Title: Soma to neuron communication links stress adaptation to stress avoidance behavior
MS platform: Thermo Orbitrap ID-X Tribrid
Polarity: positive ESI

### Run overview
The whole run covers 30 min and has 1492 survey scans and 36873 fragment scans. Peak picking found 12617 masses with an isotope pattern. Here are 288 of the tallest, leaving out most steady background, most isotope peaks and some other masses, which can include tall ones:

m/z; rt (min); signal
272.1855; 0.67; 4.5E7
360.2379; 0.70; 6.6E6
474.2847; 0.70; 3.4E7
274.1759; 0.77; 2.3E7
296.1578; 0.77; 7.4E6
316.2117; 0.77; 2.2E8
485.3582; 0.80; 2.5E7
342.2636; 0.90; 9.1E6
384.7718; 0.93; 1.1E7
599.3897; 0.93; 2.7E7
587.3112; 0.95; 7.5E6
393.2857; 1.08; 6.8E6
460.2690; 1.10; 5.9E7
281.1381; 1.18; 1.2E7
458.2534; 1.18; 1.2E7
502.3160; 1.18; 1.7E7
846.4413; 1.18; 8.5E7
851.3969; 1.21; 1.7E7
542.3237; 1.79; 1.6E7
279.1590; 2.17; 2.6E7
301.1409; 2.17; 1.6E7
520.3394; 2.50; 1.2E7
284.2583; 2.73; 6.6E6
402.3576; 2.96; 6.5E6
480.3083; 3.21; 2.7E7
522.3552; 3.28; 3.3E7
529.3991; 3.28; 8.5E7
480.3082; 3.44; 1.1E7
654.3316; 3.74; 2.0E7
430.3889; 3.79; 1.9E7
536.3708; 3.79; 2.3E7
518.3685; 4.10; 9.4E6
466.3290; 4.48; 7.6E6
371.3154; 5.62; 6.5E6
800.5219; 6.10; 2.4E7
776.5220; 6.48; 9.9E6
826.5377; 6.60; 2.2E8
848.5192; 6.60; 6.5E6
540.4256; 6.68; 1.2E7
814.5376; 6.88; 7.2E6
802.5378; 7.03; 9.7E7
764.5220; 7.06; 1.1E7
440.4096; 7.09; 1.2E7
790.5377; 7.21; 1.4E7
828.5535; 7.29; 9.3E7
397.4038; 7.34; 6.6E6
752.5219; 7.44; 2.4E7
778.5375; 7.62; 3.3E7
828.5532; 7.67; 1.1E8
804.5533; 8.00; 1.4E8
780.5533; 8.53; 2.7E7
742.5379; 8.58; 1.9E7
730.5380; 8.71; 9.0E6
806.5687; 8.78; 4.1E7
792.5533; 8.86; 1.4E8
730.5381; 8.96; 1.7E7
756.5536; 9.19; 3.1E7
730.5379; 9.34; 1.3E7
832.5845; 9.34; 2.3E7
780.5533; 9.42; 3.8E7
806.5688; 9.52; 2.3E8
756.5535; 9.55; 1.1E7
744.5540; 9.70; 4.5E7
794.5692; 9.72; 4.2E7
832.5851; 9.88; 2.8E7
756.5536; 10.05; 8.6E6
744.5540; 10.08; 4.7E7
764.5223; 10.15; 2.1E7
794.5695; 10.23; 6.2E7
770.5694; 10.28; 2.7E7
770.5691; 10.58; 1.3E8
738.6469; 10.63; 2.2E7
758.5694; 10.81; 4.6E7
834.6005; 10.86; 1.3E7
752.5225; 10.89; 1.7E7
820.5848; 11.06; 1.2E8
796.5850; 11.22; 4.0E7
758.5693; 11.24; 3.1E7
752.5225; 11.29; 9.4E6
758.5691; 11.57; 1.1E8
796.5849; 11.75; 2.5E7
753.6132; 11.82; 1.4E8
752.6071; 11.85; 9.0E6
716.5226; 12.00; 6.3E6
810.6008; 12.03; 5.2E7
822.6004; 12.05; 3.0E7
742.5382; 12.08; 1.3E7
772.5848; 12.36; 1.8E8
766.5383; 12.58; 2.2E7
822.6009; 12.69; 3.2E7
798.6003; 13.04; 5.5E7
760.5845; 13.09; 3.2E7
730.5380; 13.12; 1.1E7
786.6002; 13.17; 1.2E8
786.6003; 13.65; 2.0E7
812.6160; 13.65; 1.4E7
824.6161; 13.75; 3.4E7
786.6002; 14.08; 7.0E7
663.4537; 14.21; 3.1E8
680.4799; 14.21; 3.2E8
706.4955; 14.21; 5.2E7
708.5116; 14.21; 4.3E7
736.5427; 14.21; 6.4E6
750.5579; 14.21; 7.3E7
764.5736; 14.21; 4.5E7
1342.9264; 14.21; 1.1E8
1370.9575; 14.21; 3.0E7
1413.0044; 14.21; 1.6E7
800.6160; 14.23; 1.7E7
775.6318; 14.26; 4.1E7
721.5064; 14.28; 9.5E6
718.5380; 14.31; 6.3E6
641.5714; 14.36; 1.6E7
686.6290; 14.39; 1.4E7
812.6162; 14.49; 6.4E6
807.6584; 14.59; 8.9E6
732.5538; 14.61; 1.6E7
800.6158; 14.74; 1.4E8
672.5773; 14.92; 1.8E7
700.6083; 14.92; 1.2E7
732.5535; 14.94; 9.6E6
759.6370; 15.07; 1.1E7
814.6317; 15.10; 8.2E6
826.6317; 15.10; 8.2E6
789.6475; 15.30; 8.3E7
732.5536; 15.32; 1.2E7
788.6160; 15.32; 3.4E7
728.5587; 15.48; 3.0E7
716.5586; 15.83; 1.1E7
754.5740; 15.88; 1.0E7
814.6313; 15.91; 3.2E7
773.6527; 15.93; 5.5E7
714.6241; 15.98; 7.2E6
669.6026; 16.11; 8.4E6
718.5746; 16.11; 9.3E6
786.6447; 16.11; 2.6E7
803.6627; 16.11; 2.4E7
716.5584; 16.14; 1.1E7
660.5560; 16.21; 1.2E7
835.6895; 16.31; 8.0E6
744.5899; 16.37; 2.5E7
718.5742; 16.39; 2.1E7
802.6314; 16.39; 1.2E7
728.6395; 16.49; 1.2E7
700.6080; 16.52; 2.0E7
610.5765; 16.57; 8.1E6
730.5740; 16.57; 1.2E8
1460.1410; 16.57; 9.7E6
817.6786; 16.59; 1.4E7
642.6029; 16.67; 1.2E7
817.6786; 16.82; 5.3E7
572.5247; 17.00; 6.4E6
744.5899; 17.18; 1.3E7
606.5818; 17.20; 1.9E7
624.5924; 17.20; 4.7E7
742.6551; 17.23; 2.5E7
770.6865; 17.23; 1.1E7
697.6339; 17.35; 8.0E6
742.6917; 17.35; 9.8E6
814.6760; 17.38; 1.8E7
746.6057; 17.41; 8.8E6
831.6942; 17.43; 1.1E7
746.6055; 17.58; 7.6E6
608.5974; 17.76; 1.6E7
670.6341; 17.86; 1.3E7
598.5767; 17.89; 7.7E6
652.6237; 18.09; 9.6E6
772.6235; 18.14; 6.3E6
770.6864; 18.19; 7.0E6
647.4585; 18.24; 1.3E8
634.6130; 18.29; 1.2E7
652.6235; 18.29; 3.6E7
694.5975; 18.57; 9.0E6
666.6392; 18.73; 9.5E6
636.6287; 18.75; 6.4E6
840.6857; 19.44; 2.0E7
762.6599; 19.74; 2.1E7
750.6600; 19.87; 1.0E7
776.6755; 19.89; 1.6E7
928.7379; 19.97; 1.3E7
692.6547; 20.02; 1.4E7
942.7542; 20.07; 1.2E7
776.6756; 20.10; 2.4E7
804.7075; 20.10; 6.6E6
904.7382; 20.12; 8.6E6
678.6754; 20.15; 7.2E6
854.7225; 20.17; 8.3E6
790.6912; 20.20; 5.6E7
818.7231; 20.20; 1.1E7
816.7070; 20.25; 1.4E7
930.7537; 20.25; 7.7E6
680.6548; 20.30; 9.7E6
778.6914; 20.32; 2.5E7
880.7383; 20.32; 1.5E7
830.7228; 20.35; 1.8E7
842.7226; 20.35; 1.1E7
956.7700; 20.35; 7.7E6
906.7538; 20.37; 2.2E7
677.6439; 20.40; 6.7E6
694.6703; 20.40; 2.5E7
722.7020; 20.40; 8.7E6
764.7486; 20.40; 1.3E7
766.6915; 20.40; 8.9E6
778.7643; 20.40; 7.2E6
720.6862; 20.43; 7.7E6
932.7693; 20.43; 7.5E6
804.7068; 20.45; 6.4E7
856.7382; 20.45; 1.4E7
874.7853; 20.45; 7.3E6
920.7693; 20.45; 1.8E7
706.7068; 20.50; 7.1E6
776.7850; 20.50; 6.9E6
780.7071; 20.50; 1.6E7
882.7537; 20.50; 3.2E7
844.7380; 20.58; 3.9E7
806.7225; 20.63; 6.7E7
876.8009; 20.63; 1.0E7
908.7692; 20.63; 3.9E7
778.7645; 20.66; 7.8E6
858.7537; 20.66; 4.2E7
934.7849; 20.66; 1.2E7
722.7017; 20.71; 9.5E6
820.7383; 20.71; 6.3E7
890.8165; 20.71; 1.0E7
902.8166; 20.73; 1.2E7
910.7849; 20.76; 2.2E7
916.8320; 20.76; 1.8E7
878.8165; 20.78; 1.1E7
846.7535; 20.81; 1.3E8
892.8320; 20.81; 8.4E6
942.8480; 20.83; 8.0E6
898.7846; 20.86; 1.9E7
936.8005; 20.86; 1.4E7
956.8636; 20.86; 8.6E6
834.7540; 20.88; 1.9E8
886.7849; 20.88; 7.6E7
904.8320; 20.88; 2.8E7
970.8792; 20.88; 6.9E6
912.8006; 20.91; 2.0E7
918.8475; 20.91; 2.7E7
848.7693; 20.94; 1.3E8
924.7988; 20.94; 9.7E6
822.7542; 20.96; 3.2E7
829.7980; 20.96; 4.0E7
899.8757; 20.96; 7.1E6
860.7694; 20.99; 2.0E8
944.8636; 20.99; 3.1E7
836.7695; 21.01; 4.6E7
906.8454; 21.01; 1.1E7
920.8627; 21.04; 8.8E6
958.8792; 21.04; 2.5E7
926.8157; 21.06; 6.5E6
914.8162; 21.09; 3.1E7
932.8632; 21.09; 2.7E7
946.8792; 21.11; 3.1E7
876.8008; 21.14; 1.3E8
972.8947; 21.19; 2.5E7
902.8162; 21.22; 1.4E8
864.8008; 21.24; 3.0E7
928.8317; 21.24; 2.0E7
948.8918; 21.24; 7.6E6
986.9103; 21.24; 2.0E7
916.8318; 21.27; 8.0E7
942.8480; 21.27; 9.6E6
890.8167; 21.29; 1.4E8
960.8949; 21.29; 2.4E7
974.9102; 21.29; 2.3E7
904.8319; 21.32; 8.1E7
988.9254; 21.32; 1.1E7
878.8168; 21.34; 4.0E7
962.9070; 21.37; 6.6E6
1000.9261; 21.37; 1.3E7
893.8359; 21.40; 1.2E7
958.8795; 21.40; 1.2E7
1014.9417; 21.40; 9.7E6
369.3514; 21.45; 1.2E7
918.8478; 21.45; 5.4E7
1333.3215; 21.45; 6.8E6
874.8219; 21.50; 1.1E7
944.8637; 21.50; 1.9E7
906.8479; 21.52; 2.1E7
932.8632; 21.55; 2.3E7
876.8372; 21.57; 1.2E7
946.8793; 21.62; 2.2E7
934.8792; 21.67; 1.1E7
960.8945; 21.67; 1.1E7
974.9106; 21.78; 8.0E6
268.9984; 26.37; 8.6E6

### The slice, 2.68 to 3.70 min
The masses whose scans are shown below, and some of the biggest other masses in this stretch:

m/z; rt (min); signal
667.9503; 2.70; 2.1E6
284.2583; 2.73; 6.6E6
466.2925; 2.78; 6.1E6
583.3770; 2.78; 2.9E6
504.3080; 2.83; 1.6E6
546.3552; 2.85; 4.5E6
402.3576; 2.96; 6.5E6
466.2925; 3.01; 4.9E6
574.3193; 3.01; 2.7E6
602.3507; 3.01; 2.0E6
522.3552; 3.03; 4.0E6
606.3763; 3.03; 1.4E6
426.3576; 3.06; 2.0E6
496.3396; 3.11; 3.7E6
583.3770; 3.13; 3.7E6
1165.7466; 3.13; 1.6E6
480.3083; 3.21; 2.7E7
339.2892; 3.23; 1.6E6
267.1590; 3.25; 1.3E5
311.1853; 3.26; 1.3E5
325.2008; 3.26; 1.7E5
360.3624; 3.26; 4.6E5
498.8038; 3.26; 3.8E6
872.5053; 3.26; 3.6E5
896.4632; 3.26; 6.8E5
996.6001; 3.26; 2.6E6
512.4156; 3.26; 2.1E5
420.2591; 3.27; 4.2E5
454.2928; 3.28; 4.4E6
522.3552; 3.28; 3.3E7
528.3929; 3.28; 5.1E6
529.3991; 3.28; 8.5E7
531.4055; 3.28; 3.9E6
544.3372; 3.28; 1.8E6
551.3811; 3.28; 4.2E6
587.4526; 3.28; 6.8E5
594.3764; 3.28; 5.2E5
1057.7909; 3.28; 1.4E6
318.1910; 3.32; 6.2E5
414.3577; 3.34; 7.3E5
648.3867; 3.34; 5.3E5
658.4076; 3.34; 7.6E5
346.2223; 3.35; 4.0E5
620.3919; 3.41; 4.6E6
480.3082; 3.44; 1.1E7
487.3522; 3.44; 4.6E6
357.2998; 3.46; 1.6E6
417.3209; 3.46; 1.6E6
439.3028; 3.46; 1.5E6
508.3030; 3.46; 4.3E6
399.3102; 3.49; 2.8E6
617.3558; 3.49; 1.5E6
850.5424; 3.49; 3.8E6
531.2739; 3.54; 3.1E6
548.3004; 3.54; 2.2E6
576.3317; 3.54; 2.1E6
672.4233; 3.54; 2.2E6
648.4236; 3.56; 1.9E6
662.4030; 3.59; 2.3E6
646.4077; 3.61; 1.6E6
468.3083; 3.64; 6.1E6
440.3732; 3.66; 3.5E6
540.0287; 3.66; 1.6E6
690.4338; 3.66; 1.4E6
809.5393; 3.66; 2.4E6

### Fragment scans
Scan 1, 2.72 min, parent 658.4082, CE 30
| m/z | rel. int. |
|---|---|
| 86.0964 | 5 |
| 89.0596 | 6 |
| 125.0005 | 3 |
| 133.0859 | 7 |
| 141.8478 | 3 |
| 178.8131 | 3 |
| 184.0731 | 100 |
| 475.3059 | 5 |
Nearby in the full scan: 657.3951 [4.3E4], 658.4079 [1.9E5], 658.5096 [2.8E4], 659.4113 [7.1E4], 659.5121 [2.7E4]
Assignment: A weak lead: PS O-28:4, C34H60NO9P, [M+H]+. Estimated probability 0.57.
Peaks:
  475.3059 = C28H43O6+
  184.0731 = C5H15NO4P+
  86.0964 = C5H12N+

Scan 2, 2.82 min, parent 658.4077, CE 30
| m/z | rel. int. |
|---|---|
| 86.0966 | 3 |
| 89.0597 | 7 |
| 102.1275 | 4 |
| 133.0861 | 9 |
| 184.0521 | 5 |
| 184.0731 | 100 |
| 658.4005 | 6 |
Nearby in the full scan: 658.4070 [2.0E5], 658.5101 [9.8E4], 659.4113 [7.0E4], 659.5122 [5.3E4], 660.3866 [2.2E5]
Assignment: A weak lead: PS O-28:4, C34H60NO9P, [M+H]+. Estimated probability 0.57.
Peaks:
  658.4005 = precursor
  184.0731 = C5H15NO4P+

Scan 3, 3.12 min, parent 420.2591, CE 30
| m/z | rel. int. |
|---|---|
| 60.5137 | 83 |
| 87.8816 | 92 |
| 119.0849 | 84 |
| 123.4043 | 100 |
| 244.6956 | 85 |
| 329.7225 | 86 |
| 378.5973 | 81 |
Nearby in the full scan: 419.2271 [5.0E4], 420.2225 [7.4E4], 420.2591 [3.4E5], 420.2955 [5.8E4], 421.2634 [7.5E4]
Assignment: Ion formula probably C20H38NO8+. This scan alone may not settle the call. Some main peaks are unassigned, so the spectrum may be mixed.

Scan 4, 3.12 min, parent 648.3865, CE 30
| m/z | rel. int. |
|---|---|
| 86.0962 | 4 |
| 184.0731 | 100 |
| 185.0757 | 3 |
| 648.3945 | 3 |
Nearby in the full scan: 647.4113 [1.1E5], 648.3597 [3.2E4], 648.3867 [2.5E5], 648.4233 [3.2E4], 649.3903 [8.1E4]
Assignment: A weak lead: PC 24:3;O2, C32H58NO10P, [M+H]+. Estimated probability 0.57.
Peaks:
  184.0731 = C5H15NO4P+
  86.0962 = C5H12N+

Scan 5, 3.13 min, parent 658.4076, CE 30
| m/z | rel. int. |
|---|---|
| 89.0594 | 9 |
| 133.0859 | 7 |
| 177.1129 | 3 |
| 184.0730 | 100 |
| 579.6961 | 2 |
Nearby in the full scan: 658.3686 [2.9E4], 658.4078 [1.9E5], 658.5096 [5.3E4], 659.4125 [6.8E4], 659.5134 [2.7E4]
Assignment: A weak lead: PS O-28:4, C34H60NO9P, [M+H]+. Estimated probability 0.57.
Peaks:
  184.0730 = C5H15NO4P+

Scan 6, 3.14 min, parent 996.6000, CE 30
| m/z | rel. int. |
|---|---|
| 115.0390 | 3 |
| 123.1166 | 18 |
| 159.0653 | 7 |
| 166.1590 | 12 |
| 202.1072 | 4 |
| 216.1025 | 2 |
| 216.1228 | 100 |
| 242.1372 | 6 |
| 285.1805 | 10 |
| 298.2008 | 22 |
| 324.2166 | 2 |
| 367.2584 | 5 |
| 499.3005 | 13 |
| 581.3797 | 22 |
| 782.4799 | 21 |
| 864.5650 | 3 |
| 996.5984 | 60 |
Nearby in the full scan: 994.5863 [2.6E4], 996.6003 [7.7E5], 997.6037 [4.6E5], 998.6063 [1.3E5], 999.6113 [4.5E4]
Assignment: By mass alone: 166.1590 C11H20N+, 159.0653 C7H11O4+, 123.1166 C9H15+. No confident formula. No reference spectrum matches.

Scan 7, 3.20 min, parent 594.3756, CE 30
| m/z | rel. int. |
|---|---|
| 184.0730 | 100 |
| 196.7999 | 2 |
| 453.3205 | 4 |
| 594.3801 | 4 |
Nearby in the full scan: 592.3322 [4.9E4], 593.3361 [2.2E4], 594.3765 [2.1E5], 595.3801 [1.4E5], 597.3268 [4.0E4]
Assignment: Probably PC 21:1;O, C29H56NO9P, as [M+H]+. Estimated probability 0.82.
Peaks:
  594.3801 = precursor
  453.3205 = C26H45O6+
  184.0730 = C5H15NO4P+

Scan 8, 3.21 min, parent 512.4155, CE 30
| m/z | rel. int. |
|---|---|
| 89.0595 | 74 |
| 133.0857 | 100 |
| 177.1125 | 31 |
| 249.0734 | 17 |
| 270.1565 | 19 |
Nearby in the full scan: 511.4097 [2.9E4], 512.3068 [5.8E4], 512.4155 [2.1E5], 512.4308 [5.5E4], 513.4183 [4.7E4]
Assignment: Tentatively Dodecylheptaglycol, CCCCCCCCCCCCOCCOCCOCCOCCOCCOCCOCCO or a related isomer (C26H54O8, [M+NH4]+). Estimated probability 0.51.
Structure candidates for C26H54O8 [M+NH4]+, most likely first:
  Dodecylheptaglycol, CCCCCCCCCCCCOCCOCCOCCOCCOCCOCCOCCO: 0.37
  none of these: 0.63
Peaks:
  177.1125 = C8H17O4+
  133.0857 = C6H13O3+
  89.0595 = C4H9O2+

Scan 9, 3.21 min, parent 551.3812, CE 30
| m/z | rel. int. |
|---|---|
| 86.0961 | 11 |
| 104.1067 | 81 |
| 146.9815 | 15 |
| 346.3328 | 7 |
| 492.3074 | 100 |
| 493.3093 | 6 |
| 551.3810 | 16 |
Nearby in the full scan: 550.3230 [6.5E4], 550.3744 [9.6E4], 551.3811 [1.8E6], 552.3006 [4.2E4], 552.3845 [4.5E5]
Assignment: Losses from the precursor: C3H9N to 492.3074. By mass alone: 104.1067 C5H14NO+, 86.0961 C5H12N+. No confident formula. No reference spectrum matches.

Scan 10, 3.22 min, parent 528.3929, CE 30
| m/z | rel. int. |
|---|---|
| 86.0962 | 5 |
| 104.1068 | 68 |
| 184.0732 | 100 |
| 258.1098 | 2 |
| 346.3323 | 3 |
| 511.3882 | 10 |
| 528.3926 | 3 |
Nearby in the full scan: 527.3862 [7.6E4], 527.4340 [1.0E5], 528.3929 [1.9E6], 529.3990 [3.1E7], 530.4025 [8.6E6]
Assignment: By mass alone: 104.1068 C5H14NO+, 86.0962 C5H12N+. No confident formula. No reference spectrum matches.

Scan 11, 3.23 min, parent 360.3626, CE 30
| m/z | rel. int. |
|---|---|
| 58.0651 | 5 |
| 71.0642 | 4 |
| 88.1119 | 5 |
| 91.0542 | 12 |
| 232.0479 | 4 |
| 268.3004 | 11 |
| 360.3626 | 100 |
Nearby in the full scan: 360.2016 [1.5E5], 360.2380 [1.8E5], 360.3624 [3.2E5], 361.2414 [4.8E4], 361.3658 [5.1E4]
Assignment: [M]+ of C25H46N: Cetalkonium, CCCCCCCCCCCCCCCC[N+](C)(C)Cc1ccccc1, or an isomer much like it. Estimated probability 0.93. Likely class: Benzene and substituted derivatives.
Peaks:
  360.3626 = precursor
  91.0542 = C7H7+
  88.1119 = C5H14N+
  58.0651 = C3H8N+

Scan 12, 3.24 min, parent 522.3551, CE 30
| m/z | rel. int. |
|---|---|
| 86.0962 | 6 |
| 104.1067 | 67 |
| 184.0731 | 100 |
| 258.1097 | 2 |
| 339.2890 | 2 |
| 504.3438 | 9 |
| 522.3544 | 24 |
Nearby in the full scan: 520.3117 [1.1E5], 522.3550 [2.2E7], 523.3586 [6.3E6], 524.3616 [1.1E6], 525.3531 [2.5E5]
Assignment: [M+H]+ of LPC 18:1, C26H52NO7P (rule-based lipid annotation).
Peaks:
  522.3544 = precursor
  504.3438 = C26H51NO6P+ (loss of H2O)
  184.0731 = C5H15NO4P+
  104.1067 = C5H14NO+
  86.0962 = C5H12N+

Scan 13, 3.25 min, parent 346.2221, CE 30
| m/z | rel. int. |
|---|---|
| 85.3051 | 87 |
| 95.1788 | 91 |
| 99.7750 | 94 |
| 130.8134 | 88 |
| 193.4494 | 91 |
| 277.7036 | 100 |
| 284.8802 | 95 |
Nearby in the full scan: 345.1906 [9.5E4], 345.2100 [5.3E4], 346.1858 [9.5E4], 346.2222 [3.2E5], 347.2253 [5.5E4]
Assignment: The ion is C17H32NO6+. This scan alone may not settle the call. Some main peaks are unassigned, so the spectrum may be mixed.

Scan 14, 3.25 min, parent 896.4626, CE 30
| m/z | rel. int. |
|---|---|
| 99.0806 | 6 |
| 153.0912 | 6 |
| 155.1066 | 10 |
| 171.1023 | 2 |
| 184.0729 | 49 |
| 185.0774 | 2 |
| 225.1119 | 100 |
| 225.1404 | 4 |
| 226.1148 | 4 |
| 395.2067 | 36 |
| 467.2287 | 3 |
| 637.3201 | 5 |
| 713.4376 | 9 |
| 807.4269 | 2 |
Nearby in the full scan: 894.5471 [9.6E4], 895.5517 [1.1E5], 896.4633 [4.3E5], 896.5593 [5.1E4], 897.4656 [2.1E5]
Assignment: By mass alone: 155.1066 C9H15O2+, 153.0912 C9H13O2+, 99.0806 C6H11O+. No confident formula. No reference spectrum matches.

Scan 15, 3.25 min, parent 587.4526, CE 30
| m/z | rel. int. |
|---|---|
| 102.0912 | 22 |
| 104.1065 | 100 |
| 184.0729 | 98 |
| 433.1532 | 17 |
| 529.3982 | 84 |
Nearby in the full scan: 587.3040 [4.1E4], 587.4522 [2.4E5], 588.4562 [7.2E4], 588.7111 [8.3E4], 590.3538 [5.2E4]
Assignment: By mass alone: 104.1065 C5H14NO+, 102.0912 C5H12NO+. No confident formula. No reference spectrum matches.

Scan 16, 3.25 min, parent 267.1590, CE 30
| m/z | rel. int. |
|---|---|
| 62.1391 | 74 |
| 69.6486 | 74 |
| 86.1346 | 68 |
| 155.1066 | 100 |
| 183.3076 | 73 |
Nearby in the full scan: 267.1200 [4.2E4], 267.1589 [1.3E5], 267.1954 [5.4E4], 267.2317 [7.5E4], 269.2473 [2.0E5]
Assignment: The ion is C15H23O4+. This scan alone may not settle the call. Some main peaks are unassigned, so the spectrum may be mixed. The spectrum may be mixed.

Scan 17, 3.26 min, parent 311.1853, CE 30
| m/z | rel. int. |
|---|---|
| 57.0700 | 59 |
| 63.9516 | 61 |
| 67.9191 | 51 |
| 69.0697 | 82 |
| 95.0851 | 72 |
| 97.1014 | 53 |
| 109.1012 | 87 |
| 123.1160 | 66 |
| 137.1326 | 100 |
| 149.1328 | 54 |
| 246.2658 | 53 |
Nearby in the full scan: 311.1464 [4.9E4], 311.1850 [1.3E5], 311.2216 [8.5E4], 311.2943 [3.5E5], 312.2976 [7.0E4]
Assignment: Ion formula probably C17H27O5+. Estimated probability 0.68. The spectrum may be mixed.
Structure candidates for C17H26O5 [M+H]+, most likely first:
  3-(4-decyl-2,5-dioxofuran-3-yl)propanoic acid, CCCCCCCCCCC1=C(CCC(=O)O)C(=O)OC1=O: 0.12
  none of these: 0.88
Peaks:
  149.1328 = C11H17+ (loss of C6H10O5)
  137.1326 = C10H17+ (loss of C7H10O5)
  123.1160 = C9H15+ (loss of C8H12O5)
  109.1012 = C8H13+
  97.1014 = C7H13+
  95.0851 = C7H11+
  69.0697 = C5H9+
  57.0700 = C4H9+

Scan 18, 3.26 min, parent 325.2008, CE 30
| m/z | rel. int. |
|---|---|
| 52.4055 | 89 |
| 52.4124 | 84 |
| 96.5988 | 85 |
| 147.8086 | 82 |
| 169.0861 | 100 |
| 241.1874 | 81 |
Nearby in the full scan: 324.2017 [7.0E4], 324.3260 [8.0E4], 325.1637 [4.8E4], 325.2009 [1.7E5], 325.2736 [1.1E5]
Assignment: Ion formula probably C18H29O5+. This scan alone may not settle the call. Some main peaks are unassigned, so the spectrum may be mixed.

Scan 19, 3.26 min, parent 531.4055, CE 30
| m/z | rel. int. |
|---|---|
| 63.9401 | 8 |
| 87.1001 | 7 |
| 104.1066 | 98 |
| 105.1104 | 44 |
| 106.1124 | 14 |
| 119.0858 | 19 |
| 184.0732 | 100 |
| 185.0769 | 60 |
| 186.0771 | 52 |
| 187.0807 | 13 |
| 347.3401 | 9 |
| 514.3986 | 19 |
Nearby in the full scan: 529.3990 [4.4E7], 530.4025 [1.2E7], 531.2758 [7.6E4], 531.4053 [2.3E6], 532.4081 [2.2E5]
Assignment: By mass alone: 119.0858 C9H11+, 104.1066 C5H14NO+. No confident formula. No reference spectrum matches.

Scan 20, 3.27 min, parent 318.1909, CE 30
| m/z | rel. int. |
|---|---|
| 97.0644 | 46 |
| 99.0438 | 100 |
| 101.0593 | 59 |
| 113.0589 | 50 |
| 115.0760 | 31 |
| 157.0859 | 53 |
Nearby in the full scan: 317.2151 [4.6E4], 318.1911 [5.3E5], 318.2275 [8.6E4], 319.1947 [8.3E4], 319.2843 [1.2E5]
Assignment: Likely formula C15H24O6 ([M+NH4]+, ion C15H28NO6+). Estimated probability 0.91.
Peaks:
  157.0859 = C8H13O3+ (loss of C7H15NO3)
  115.0760 = C6H11O2+
  113.0589 = C6H9O2+
  101.0593 = C5H9O2+
  99.0438 = C5H7O2+
  97.0644 = C6H9O+

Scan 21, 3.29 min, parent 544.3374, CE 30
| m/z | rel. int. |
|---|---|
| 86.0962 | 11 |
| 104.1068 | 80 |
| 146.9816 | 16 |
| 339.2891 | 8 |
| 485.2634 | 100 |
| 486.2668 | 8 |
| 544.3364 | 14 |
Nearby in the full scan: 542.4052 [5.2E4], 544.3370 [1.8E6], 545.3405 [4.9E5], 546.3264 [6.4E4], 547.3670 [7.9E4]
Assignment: Elutes with scan 12, and the two masses fit one molecule, C26H52NO7P, as [M+H]+ there and [M+Na]+ here. C26H52NO7P, seen as [M+Na]+: LPC 18:1. (lysophosphatidylcholine).
Peaks:
  544.3364 = precursor
  485.2634 = C23H43NaO7P+ (loss of C3H9N)
  339.2891 = C21H39O3+
  146.9816 = C2H5NaO4P+
  104.1068 = C5H14NO+
  86.0962 = C5H12N+

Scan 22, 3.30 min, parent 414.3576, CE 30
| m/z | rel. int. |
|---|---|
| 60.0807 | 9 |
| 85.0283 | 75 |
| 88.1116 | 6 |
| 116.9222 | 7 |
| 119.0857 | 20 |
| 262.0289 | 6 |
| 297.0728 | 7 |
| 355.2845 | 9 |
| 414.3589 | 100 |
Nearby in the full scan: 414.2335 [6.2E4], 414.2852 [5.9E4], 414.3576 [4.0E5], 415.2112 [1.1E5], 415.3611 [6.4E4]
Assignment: Lipid: CAR 17:0 (C24H47NO4, [M+H]+).
Peaks:
  414.3589 = precursor
  355.2845 = C21H39O4+ (loss of C3H9N)
  119.0857 = C9H11+
  88.1116 = C5H14N+
  85.0283 = C4H5O2+
  60.0807 = C3H10N+

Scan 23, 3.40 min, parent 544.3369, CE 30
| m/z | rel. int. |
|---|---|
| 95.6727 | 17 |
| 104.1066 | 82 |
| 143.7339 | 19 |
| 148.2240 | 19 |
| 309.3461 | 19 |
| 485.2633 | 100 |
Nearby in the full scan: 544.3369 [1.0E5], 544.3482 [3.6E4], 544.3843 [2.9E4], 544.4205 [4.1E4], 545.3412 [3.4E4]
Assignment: Appears at about the same time as scan 12, and the two masses fit one molecule, C26H52NO7P, as [M+H]+ there and [M+Na]+ here. Probably LPC 18:1, C26H52NO7P, as [M+Na]+. Estimated probability 0.84. The spectrum may be mixed.
Peaks:
  485.2633 = C23H43NaO7P+ (loss of C3H9N)
  104.1066 = C5H14NO+

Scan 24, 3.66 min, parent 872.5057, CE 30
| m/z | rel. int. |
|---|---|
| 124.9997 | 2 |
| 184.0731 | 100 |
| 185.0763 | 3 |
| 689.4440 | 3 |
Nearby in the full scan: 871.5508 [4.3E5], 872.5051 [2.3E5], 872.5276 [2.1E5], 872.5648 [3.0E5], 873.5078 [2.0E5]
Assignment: Ion formula probably C46H76NNaO11P+. Another ion of the same compound would help confirm this. Estimated probability 0.81. The spectrum may be mixed.

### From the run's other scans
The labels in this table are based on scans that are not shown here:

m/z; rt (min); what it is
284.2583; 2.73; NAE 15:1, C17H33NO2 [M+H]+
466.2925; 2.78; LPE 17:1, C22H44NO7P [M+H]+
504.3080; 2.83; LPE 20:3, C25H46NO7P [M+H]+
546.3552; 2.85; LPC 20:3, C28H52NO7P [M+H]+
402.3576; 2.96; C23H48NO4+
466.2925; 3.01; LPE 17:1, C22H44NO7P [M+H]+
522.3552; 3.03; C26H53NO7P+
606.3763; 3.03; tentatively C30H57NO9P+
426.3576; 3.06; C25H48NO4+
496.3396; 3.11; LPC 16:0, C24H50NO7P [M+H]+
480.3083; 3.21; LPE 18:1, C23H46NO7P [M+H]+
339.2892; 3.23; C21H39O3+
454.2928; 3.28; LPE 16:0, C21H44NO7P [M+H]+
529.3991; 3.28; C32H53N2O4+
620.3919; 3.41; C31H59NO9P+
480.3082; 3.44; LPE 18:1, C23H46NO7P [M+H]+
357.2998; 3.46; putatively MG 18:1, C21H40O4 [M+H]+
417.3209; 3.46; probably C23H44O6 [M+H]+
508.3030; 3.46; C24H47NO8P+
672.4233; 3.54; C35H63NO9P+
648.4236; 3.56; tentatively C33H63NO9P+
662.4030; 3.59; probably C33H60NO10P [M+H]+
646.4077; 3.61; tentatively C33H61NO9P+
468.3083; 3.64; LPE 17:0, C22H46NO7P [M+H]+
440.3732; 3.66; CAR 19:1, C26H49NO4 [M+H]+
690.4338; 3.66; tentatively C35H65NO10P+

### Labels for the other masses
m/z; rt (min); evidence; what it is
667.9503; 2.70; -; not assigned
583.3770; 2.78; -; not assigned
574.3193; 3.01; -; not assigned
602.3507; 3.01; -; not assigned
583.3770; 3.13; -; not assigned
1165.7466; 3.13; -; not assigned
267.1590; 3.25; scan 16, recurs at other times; probably C15H23O4+ (the spectrum may be mixed) (perhaps background, or a peak's tail)
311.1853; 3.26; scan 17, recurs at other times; tentatively C17H27O5+ (the spectrum may be mixed) (perhaps background, or a peak's tail)
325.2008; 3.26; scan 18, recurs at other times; tentatively C18H29O5+ (the spectrum may be mixed) (perhaps background, or a peak's tail)
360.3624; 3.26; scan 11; Cetalkonium or an isomer, C25H46N [M]+, usually a lab contaminant
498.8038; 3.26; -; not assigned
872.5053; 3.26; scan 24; tentatively C46H76NNaO11P+ (the spectrum may be mixed)
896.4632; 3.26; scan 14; not assigned
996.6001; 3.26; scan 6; not assigned
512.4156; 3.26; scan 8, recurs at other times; tentatively Dodecylheptaglycol or an isomer, C26H54O8 [M+NH4]+, usually a lab contaminant (perhaps background, or a peak's tail)
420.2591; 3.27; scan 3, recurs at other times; tentatively C20H38NO8+ (the spectrum may be mixed) (perhaps background, or a peak's tail)
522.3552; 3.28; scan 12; LPC 18:1, C26H52NO7P [M+H]+
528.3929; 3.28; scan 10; not assigned
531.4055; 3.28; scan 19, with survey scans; probably an isotope peak of 529.3991
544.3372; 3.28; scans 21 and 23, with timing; probably [M+Na]+ of the molecule that gives 522.3552 (LPC 18:1)
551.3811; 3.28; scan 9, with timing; probably [M+Na]+ of the molecule that gives 529.3991 (C32H52N2O4)
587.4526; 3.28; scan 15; not assigned
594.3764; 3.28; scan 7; likely PC 21:1;O, C29H56NO9P [M+H]+
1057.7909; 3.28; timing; probably [2M+H]+ of the molecule that gives 529.3991 (C32H52N2O4)
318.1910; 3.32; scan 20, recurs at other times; probably C15H24O6 [M+NH4]+ (perhaps background, or a peak's tail)
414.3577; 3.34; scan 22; CAR 17:0, C24H47NO4 [M+H]+
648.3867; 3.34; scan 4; tentatively PC 24:3;O2, C32H58NO10P [M+H]+
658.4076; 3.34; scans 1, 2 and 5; tentatively PS O-28:4, C34H60NO9P [M+H]+
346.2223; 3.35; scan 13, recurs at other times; probably C17H32NO6+ (the spectrum may be mixed) (perhaps background, or a peak's tail)
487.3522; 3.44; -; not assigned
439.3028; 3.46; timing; probably [M+Na]+ of the molecule that gives 417.3209 (C23H44O6)
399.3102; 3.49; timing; probably [M+H-H2O]+ of the molecule that gives 417.3209 (C23H44O6)
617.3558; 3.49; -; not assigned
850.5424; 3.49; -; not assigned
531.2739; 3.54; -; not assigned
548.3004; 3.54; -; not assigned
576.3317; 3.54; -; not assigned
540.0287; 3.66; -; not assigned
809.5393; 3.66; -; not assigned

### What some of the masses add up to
- At 3.28 min, 2 masses probably come from one molecule, LPC 18:1 (C26H52NO7P): 522.3552 [M+H]+ and 544.3372 [M+Na]+.
- At 3.28 min, 3 masses probably come from one molecule, C32H52N2O4: 529.3991 [M+H]+, 551.3811 [M+Na]+ and 1057.7909 [2M+H]+.
- At 3.46 min, 3 masses probably come from one molecule, C23H44O6: 417.3209 [M+H]+, 439.3028 [M+Na]+ and 399.3102 [M+H-H2O]+.